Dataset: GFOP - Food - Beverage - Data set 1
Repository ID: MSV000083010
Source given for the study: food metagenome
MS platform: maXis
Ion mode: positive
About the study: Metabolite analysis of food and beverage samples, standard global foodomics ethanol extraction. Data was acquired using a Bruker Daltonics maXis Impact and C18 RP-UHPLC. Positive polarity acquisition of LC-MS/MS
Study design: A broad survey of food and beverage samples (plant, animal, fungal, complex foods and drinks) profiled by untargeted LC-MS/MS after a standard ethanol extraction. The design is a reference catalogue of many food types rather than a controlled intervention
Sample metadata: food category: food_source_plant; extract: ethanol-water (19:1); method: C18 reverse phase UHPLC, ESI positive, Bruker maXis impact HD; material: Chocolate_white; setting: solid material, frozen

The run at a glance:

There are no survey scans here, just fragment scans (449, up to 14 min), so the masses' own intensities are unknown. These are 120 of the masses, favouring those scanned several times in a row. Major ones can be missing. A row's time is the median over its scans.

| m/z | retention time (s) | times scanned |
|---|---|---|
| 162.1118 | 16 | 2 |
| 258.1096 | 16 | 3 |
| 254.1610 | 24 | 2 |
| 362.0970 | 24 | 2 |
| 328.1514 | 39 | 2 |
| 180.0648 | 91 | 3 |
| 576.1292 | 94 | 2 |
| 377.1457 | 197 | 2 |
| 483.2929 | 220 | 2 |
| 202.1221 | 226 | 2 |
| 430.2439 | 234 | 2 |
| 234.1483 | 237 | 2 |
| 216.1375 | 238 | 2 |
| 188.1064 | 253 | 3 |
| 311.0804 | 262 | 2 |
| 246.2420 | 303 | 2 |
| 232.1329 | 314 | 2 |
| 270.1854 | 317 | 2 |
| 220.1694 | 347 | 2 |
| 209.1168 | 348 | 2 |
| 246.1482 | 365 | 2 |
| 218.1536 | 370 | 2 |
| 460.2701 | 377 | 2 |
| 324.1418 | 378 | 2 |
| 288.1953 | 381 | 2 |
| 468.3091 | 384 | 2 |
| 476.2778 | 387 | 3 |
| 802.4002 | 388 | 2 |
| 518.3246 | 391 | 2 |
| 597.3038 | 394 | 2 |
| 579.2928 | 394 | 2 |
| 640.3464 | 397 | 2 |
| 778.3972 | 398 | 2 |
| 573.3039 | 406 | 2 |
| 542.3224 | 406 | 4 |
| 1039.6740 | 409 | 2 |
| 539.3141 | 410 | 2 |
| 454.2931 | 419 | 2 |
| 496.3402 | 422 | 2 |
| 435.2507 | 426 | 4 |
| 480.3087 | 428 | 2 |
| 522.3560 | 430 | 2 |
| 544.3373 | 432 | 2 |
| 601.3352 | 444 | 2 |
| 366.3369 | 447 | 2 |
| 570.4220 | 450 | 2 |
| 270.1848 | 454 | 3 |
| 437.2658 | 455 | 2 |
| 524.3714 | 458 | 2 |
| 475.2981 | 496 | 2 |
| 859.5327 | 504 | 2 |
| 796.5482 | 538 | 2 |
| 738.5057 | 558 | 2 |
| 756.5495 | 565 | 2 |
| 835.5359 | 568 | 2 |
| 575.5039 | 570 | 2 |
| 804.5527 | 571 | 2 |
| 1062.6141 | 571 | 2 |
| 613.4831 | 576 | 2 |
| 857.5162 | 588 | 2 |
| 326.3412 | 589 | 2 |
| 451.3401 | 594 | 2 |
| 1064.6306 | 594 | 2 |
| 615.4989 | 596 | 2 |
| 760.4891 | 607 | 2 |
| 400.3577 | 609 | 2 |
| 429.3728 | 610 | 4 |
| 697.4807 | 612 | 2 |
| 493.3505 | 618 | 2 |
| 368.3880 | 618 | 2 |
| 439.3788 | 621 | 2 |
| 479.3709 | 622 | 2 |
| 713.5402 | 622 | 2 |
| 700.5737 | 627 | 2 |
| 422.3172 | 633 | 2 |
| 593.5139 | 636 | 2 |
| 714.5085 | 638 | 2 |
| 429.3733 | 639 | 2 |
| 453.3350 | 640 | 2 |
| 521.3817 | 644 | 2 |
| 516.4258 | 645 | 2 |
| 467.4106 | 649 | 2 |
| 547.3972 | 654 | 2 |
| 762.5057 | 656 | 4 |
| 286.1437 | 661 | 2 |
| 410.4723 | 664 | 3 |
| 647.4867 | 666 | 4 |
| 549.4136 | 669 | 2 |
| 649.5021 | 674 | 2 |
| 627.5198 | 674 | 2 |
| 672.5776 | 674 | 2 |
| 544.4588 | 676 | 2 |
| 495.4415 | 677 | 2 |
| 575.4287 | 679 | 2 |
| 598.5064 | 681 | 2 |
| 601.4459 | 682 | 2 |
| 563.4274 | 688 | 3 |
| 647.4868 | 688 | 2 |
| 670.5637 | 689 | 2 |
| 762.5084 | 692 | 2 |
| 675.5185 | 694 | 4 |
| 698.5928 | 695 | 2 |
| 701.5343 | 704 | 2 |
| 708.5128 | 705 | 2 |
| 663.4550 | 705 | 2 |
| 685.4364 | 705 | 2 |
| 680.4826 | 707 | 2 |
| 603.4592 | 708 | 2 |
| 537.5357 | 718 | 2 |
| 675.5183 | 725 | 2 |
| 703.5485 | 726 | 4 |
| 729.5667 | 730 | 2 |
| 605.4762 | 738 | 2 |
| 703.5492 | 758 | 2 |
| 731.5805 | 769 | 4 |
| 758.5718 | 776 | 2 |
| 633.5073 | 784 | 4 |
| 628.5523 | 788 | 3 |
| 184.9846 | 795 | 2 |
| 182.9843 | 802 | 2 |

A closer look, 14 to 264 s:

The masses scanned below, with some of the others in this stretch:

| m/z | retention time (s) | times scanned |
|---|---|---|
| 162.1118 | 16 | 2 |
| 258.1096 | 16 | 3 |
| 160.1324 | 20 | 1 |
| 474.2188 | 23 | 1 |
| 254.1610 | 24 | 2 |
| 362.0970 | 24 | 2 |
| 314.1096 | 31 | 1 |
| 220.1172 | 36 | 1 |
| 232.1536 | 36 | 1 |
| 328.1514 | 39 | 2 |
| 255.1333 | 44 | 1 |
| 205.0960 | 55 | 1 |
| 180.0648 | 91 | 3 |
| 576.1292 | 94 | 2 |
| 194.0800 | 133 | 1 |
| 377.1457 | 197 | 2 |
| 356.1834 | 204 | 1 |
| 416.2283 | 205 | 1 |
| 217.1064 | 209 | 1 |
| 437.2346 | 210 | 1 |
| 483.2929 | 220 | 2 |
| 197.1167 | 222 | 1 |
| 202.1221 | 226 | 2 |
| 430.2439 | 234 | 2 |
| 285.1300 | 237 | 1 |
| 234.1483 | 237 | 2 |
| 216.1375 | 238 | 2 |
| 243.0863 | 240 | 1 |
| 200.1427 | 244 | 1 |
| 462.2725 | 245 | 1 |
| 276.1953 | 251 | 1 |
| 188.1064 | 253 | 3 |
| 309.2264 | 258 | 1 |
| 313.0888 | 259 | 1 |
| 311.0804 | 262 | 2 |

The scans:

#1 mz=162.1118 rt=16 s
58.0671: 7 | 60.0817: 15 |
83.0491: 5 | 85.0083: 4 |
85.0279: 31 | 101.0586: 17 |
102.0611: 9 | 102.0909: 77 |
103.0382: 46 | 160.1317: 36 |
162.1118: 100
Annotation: Composition C7H16NO3+; not identified further. Likely class: Organonitrogen compounds.
Assigned peaks: m/z 83.0491 C5H7O+ | m/z 85.0279 C4H5O2+ | m/z 101.0586 C5H9O2+ (C2H7NO lost) | m/z 102.0909 C5H12NO+ (C2H4O2 lost) | m/z 103.0382 C4H7O3+ (C3H9N lost) | m/z 162.1118 C7H16NO3+ (precursor)

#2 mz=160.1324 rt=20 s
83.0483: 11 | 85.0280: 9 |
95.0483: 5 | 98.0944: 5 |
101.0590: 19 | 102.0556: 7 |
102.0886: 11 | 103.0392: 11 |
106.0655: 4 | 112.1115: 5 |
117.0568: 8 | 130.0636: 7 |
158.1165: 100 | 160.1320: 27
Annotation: Composition C8H18NO2+; not identified further.

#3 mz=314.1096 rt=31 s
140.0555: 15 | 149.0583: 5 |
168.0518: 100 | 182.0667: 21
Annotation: Likely formula C11H15N5O6 ([M+H]+, ion C11H16N5O6+).
Assigned peaks: m/z 182.0667 C6H8N5O2+
Ranked candidates for C11H15N5O6 [M+H]+: CC1(O)C(O)C(CO)OC1n1c(=O)[nH]c2c(=O)[nH]c(N)nc21: 11% | COC1C(O)C(CO)OC1n1c(=O)[nH]c2c(=O)[nH]c(N)nc21: 4% | COCC1OC(n2c(=O)[nH]c3c(=O)[nH]c(N)nc32)C(O)C1O: 4% | something else: 81%

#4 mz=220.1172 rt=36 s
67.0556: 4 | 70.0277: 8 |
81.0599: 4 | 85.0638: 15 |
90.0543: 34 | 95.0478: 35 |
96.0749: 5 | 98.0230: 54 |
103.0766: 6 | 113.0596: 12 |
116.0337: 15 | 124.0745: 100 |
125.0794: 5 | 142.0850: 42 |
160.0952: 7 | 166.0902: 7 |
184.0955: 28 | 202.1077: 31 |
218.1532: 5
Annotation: Formula C9H17NO5, ion [M+H]+. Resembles pantothenic acid (CC(C)(CO)C(O)C(=O)NCCC(=O)O) but not peak for peak; possibly an isomer.
Assigned peaks: m/z 85.0638 C5H9O+ | m/z 90.0543 C3H8NO2+ | m/z 95.0478 C6H7O+ | m/z 98.0230 C4H4NO2+ | m/z 116.0337 C4H6NO3+ | m/z 124.0745 C7H10NO+ | m/z 142.0850 C7H12NO2+ (C2H6O3 lost) | m/z 184.0955 C9H14NO3+ (2 H2O lost)

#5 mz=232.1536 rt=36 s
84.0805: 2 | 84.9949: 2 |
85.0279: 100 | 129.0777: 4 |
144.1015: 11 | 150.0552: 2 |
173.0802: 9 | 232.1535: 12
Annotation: Fragments are those of a acylcarnitine. Mass fits CAR 4:0, C11H21NO4, as [M+H]+. The spectrum gives chain length, not branching or attachment site.
Assigned peaks: m/z 85.0279 C4H5O2+ | m/z 144.1015 C7H14NO2+ (C4H8O2 lost) | m/z 173.0802 C8H13O4+ (C3H9N lost) | m/z 232.1535 C11H22NO4+ (precursor)

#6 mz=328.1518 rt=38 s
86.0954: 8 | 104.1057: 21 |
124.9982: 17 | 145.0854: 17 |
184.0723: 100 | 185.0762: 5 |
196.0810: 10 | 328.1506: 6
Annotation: Likely formula C12H26NO7P ([M+H]+, ion C12H27NO7P+).
Assigned peaks: m/z 86.0954 C5H12N+ | m/z 104.1057 C5H14NO+ | m/z 124.9982 C2H6O4P+ | m/z 145.0854 C7H13O3+ | m/z 184.0723 C5H15NO4P+ | m/z 328.1506 C12H27NO7P+ (precursor)

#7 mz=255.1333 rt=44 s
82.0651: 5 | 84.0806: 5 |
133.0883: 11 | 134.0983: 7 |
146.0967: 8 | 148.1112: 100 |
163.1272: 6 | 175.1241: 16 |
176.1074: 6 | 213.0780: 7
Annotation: Likely formula C12H18N2O4 ([M+H]+, ion C12H19N2O4+).
Assigned peaks: m/z 82.0651 C5H8N+ | m/z 84.0806 C5H10N+ | m/z 133.0883 C9H11N+• | m/z 146.0967 C10H12N+ | m/z 148.1112 C10H14N+

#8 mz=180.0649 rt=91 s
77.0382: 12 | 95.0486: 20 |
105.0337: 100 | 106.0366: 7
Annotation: Composition C9H10NO3+; not identified further.
Assigned peaks: m/z 77.0382 C6H5+ | m/z 95.0486 C6H7O+ (C3H3NO2 lost) | m/z 105.0337 C7H5O+ (C2H5NO2 lost)

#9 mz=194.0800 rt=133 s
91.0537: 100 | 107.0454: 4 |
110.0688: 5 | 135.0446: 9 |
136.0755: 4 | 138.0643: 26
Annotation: Best ion formula, uncertain: C10H12NO3+. A better scan would help confirm this.
Assigned peaks: m/z 91.0537 C7H7+

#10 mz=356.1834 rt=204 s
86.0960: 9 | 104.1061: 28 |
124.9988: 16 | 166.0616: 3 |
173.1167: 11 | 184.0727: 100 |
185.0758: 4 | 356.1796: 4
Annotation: Likely the lipid LPC 6:0 (C14H30NO7P, [M+H]+).
Assigned peaks: m/z 86.0960 C5H12N+ | m/z 104.1061 C5H14NO+ | m/z 124.9988 C2H6O4P+ | m/z 173.1167 C9H17O3+ | m/z 184.0727 C5H15NO4P+ | m/z 356.1796 C14H31NO7P+ (precursor)

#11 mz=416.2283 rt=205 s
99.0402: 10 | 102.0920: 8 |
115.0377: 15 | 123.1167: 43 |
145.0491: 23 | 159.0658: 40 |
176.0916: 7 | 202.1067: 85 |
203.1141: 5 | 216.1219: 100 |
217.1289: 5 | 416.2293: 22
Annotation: Likely formula C20H33NO8 ([M+H]+, ion C20H34NO8+).
Assigned peaks: m/z 115.0377 C5H7O3+ | m/z 123.1167 C9H15+ | m/z 145.0491 C6H9O4+ | m/z 176.0916 C7H14NO4+ | m/z 202.1067 C9H16NO4+ | m/z 216.1219 C10H18NO4+ | m/z 416.2293 C20H34NO8+ (precursor)
Ranked candidates for C20H33NO8 [M+H]+: COC(=O)CCC(=O)OCCN1C(C)(C)CC(OC(=O)CCC(=O)O)CC1(C)C (in silico): 17% | something else: 83%

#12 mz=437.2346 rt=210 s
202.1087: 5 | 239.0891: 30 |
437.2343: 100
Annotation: Tentatively Nonaethylene glycol, OCCOCCOCCOCCOCCOCCOCCOCCOCCO (C18H38O10, [M+Na]+). This ion alone may not settle the call.

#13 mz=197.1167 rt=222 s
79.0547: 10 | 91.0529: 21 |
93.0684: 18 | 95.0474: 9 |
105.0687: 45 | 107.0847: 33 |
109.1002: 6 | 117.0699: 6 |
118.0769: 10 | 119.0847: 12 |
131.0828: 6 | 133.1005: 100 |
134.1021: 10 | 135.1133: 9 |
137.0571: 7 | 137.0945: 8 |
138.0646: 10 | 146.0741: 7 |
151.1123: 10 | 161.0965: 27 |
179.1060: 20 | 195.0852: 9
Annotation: Tentative: Loliolide (C11H16O3, [M+H]+), CC1(C)CC(O)CC2(C)OC(=O)C=C12, or a close isomer.
Assigned peaks: m/z 79.0547 C6H7+ | m/z 91.0529 C7H7+ | m/z 93.0684 C7H9+ | m/z 105.0687 C8H9+ (C3H8O3 lost) | m/z 107.0847 C8H11+ (C3H6O3 lost) | m/z 109.1002 C8H13+ (C3H4O3 lost) | m/z 117.0699 C9H9+ | m/z 118.0769 C9H10+• | m/z 119.0847 C9H11+ (C2H6O3 lost) | m/z 133.1005 C10H13+ (CH2O2 + H2O lost) | m/z 137.0945 C9H13O+ (C2H4O2 lost) | m/z 179.1060 C11H15O2+ (H2O lost)

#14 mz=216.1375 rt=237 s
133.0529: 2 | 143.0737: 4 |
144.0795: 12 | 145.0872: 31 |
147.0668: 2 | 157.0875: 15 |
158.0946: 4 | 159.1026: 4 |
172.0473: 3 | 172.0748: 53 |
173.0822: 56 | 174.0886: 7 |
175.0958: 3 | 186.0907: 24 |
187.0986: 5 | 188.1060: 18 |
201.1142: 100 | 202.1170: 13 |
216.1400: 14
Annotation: Composition C14H18NO+; not identified further.
Assigned peaks: m/z 144.0795 C10H10N+ (C4H8O lost) | m/z 145.0872 C10H11N+• | m/z 157.0875 C11H11N+• | m/z 172.0748 C11H10NO+ (C3H8 lost) | m/z 173.0822 C11H11NO+• | m/z 186.0907 C12H12NO+ (C2H6 lost) | m/z 188.1060 C12H14NO+ (C2H4 lost) | m/z 201.1142 C13H15NO+•

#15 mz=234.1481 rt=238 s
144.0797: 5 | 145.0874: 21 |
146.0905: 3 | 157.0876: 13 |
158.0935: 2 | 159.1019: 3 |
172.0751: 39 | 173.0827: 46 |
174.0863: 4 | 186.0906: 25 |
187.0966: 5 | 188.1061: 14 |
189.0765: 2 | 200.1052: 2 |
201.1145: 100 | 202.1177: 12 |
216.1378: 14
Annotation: Composition C14H20NO2+; not identified further.
Assigned peaks: m/z 144.0797 C10H10N+ (C4H10O2 lost) | m/z 145.0874 C10H11N+• | m/z 157.0876 C11H11N+• | m/z 172.0751 C11H10NO+ | m/z 173.0827 C11H11NO+• | m/z 186.0906 C12H12NO+ | m/z 188.1061 C12H14NO+ (C2H6O lost) | m/z 201.1145 C13H15NO+• | m/z 216.1378 C14H18NO+ (H2O lost)

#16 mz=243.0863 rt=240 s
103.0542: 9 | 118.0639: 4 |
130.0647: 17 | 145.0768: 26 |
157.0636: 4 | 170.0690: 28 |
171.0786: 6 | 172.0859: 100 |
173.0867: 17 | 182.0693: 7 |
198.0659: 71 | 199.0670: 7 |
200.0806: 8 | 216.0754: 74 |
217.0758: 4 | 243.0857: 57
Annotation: Neutral formula C12H10N4O2 ([M+H]+); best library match lumichrome, SMILES Cc1cc2nc3[nH]c(=O)[nH]c(=O)c3nc2cc1C.
Assigned peaks: m/z 103.0542 C8H7+ | m/z 118.0639 C8H8N+ | m/z 130.0647 C9H8N+ | m/z 172.0859 C10H10N3+ (C2HNO2 lost) | m/z 182.0693 C11H8N3+ (CH3NO2 lost) | m/z 198.0659 C11H8N3O+ (CH3NO lost) | m/z 200.0806 C11H10N3O+ (HNCO lost) | m/z 216.0754 C11H10N3O2+ (HCN lost) | m/z 243.0857 C12H11N4O2+ (precursor)

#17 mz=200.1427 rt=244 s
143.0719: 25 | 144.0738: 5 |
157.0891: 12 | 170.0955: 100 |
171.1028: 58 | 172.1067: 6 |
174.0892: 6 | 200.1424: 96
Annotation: Likely formula C14H17N ([M+H]+, ion C14H18N+).
Assigned peaks: m/z 143.0719 C10H9N+• | m/z 170.0955 C12H12N+ (C2H6 lost) | m/z 171.1028 C12H13N+• | m/z 200.1424 C14H18N+ (precursor)

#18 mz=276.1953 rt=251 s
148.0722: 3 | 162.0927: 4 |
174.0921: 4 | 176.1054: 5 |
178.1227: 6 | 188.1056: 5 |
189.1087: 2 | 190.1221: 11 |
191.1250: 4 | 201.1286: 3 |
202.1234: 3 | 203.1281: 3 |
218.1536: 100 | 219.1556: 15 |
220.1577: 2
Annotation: Likely formula C17H25NO2 ([M+H]+, ion C17H26NO2+).
Assigned peaks: m/z 176.1054 C11H14NO+ | m/z 178.1227 C11H16NO+ (C6H10O lost) | m/z 188.1056 C12H14NO+ (C5H12O lost) | m/z 190.1221 C12H16NO+ (C5H10O lost) | m/z 218.1536 C14H20NO+ (C3H6O lost)

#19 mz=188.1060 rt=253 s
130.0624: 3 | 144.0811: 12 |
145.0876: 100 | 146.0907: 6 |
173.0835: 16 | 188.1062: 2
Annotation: Likely formula C12H13NO ([M+H]+, ion C12H14NO+).
Assigned peaks: m/z 144.0811 C10H10N+ (C2H4O lost) | m/z 145.0876 C10H11N+• | m/z 173.0835 C11H11NO+• | m/z 188.1062 C12H14NO+ (precursor)

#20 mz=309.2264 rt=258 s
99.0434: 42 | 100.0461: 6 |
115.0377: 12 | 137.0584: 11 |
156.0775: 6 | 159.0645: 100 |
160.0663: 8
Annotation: Tentative formulas, best first: C15H33O6+, score 0.71. If right, neutral C15H32O6, [M+H]+. If C15H33O6+: fragment formulas: 159.0645 C7H11O4+, 137.0584 C8H9O2+, 115.0377 C5H7O3+, 99.0434 C5H7O2+. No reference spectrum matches.

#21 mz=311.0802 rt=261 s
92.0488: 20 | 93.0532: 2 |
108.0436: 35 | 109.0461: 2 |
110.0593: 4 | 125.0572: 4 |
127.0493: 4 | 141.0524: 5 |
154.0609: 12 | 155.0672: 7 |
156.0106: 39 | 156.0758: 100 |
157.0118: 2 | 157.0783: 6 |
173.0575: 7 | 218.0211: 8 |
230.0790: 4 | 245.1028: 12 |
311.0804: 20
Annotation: Putatively Sulfadimethoxine (C12H14N4O4S, [M+H]+): c1cc(N)ccc1S(=O)(=O)Nc1cc(OC)nc(OC)n1 Alternative with the same formula: Sulfadoxine (COc1ncnc(NS(=O)(=O)c2ccc(N)cc2)c1OC).
Assigned peaks: m/z 92.0488 C6H6N+ | m/z 108.0436 C6H6NO+ | m/z 110.0593 C6H8NO+ | m/z 127.0493 C5H7N2O2+ | m/z 154.0609 C6H8N3O2+ | m/z 156.0106 C6H6NO2S+ | m/z 156.0758 C6H10N3O2+ | m/z 218.0211 C6H8N3O4S+ (C6H7N lost) | m/z 245.1028 C12H13N4O2+ (H2O2S lost) | m/z 311.0804 C12H15N4O4S+ (precursor)

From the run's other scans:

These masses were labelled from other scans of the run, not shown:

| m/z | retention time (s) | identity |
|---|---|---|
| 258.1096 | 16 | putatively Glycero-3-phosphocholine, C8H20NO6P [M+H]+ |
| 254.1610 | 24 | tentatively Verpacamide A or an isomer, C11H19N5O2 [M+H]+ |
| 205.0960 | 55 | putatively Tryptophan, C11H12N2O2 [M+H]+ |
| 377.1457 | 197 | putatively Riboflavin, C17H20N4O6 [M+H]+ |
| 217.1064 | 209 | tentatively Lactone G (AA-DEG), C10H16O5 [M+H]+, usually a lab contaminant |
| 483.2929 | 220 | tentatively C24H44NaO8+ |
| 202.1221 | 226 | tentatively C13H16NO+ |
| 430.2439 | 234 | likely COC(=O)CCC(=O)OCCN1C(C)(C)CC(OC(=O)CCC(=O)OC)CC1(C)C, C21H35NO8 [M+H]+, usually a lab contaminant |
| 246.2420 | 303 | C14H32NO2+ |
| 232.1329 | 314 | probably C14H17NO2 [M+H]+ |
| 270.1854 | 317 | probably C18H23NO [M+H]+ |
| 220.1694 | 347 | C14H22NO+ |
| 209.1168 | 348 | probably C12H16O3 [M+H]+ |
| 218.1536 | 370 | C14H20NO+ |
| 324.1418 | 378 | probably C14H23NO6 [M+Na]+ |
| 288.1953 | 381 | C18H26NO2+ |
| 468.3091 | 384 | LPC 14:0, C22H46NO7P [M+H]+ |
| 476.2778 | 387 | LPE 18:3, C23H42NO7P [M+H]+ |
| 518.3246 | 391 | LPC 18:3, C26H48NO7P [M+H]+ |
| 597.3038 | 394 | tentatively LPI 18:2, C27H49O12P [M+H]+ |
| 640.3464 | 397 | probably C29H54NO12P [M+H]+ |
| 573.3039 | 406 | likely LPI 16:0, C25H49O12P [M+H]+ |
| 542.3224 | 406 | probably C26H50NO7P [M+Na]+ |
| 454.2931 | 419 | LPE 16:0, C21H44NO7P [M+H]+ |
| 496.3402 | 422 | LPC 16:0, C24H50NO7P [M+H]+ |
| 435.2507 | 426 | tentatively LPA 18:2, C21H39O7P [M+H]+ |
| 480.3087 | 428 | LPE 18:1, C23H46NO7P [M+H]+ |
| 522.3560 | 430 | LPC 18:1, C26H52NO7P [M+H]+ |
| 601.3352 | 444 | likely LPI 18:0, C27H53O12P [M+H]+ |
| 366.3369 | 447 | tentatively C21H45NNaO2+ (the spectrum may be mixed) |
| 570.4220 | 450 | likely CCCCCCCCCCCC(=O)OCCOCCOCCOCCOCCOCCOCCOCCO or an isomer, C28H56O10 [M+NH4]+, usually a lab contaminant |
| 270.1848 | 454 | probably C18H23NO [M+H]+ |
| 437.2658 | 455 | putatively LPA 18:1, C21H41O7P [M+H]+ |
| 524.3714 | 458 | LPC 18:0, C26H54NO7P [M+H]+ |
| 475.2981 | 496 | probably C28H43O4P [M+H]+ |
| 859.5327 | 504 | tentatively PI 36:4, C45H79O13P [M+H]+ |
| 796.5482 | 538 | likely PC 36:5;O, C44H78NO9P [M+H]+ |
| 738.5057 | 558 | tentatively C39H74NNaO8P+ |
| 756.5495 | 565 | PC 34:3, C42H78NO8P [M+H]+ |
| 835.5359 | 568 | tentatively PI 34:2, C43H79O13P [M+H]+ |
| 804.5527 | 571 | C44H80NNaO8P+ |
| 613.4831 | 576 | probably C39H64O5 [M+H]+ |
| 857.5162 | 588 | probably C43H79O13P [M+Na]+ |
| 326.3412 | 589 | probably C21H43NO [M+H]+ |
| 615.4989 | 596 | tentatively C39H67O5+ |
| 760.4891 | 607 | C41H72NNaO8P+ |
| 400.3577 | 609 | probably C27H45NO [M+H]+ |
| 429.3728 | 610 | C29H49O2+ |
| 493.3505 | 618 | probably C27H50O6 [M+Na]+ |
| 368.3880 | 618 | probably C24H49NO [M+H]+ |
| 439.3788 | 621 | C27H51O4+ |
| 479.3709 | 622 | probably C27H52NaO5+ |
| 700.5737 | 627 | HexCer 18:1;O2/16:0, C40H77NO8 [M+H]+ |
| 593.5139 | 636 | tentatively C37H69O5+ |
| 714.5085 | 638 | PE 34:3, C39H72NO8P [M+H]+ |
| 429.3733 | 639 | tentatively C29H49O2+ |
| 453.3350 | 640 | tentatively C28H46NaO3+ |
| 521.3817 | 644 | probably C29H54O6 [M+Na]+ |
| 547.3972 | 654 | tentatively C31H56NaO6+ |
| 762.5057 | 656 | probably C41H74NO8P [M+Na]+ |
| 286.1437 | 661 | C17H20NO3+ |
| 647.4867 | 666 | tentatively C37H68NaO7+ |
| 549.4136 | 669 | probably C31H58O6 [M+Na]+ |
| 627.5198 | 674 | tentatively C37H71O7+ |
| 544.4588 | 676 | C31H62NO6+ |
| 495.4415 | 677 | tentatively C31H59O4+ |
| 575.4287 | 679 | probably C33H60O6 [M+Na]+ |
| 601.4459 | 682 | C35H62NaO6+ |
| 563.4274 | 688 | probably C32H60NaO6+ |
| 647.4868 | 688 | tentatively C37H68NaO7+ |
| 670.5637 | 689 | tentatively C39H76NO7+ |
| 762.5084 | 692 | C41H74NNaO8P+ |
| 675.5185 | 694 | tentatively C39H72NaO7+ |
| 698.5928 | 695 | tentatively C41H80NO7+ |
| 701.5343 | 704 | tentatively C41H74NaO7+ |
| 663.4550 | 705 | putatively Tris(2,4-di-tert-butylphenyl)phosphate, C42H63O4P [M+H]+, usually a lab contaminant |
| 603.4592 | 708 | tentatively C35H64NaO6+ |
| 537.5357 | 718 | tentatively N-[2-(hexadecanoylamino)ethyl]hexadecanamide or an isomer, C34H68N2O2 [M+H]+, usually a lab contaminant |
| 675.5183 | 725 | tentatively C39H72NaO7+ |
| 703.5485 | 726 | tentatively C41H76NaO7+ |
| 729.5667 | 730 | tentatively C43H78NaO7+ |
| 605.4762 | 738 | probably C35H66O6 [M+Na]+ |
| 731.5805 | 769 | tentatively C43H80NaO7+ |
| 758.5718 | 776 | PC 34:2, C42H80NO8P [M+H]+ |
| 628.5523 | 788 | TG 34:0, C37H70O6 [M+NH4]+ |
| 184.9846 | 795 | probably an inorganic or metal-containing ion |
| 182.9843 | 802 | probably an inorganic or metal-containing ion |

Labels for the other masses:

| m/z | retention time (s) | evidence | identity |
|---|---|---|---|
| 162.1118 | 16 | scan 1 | C7H16NO3+ |
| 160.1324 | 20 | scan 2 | probably C8H18NO2+ |
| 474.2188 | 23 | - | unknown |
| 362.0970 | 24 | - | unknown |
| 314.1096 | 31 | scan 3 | probably C11H15N5O6 [M+H]+ |
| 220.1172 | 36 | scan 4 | tentatively pantothenic acid or an isomer, C9H17NO5 [M+H]+ |
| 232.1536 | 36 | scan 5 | CAR 4:0, C11H21NO4 [M+H]+ |
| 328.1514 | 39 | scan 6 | probably C12H26NO7P [M+H]+ |
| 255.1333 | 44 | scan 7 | probably C12H18N2O4 [M+H]+ |
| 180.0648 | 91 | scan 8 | C9H10NO3+ |
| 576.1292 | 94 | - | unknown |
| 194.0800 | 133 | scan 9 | tentatively C10H12NO3+ |
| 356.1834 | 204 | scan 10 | likely LPC 6:0, C14H30NO7P [M+H]+ |
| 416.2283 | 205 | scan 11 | probably C20H33NO8 [M+H]+ |
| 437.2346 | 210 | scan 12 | tentatively Nonaethylene glycol, C18H38O10 [M+Na]+, usually a lab contaminant |
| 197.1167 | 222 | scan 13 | tentatively Loliolide or an isomer, C11H16O3 [M+H]+ |
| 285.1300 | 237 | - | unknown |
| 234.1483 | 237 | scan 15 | C14H20NO2+ |
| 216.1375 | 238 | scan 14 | C14H18NO+ |
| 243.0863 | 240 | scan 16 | putatively lumichrome, C12H10N4O2 [M+H]+ |
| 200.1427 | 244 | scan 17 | probably C14H17N [M+H]+ |
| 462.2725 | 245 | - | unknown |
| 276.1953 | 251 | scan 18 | probably C17H25NO2 [M+H]+ |
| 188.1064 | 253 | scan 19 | probably C12H13NO [M+H]+ |
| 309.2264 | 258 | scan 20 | unknown |
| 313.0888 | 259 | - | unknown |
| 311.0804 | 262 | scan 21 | putatively Sulfadimethoxine or an isomer, C12H14N4O4S [M+H]+, often an added standard |
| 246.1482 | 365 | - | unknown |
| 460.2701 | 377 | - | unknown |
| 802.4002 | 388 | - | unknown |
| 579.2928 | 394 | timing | probably [M+H-H2O]+ of the molecule that gives 597.3038 (tentatively LPI 18:2) |
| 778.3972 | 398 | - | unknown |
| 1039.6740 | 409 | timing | probably [2M+H]+ of the molecule that gives 542.3224 (C26H50NO7P) |
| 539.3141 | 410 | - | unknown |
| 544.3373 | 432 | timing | probably [M+Na]+ of the molecule that gives 522.3560 (LPC 18:1) |
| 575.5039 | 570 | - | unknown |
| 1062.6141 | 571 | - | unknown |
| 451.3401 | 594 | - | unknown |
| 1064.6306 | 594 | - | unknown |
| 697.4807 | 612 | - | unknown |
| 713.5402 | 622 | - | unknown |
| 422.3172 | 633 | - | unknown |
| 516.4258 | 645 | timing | probably [M+NH4]+ of the molecule that gives 521.3817 (C29H54O6) |
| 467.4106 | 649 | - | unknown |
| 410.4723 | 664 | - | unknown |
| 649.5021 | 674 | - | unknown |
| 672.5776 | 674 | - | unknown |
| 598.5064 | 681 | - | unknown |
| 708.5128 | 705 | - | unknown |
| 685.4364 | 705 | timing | probably [M+Na]+ of the molecule that gives 663.4550 (putatively Tris(2,4-di-tert-butylphenyl)phosphate), usually a lab contaminant |
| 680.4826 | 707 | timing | probably [M+NH4]+ of the molecule that gives 663.4550 (putatively Tris(2,4-di-tert-butylphenyl)phosphate), usually a lab contaminant |
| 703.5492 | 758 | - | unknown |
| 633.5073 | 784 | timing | probably [M+Na]+ of the molecule that gives 628.5523 (TG 34:0) |

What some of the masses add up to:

- At 394 s, 2 masses probably come from one molecule, tentatively LPI 18:2 (C27H49O12P): 597.3038 [M+H]+ and 579.2928 [M+H-H2O]+.
- At 406 s, 2 masses probably come from one molecule, C26H50NO7P: 542.3224 [M+Na]+ and 1039.6740 [2M+H]+.
- At 430 s, 2 masses probably come from one molecule, LPC 18:1 (C26H52NO7P): 522.3560 [M+H]+ and 544.3373 [M+Na]+.
- At 644 s, 2 masses probably come from one molecule, C29H54O6: 521.3817 [M+Na]+ and 516.4258 [M+NH4]+.
- At 705 s, 3 masses probably come from one molecule, putatively Tris(2,4-di-tert-butylphenyl)phosphate (C42H63O4P), usually a lab contaminant: 663.4550 [M+H]+, 685.4364 [M+Na]+ and 680.4826 [M+NH4]+.
- At 788 s, 2 masses probably come from one molecule, TG 34:0 (C37H70O6): 628.5523 [M+NH4]+ and 633.5073 [M+Na]+.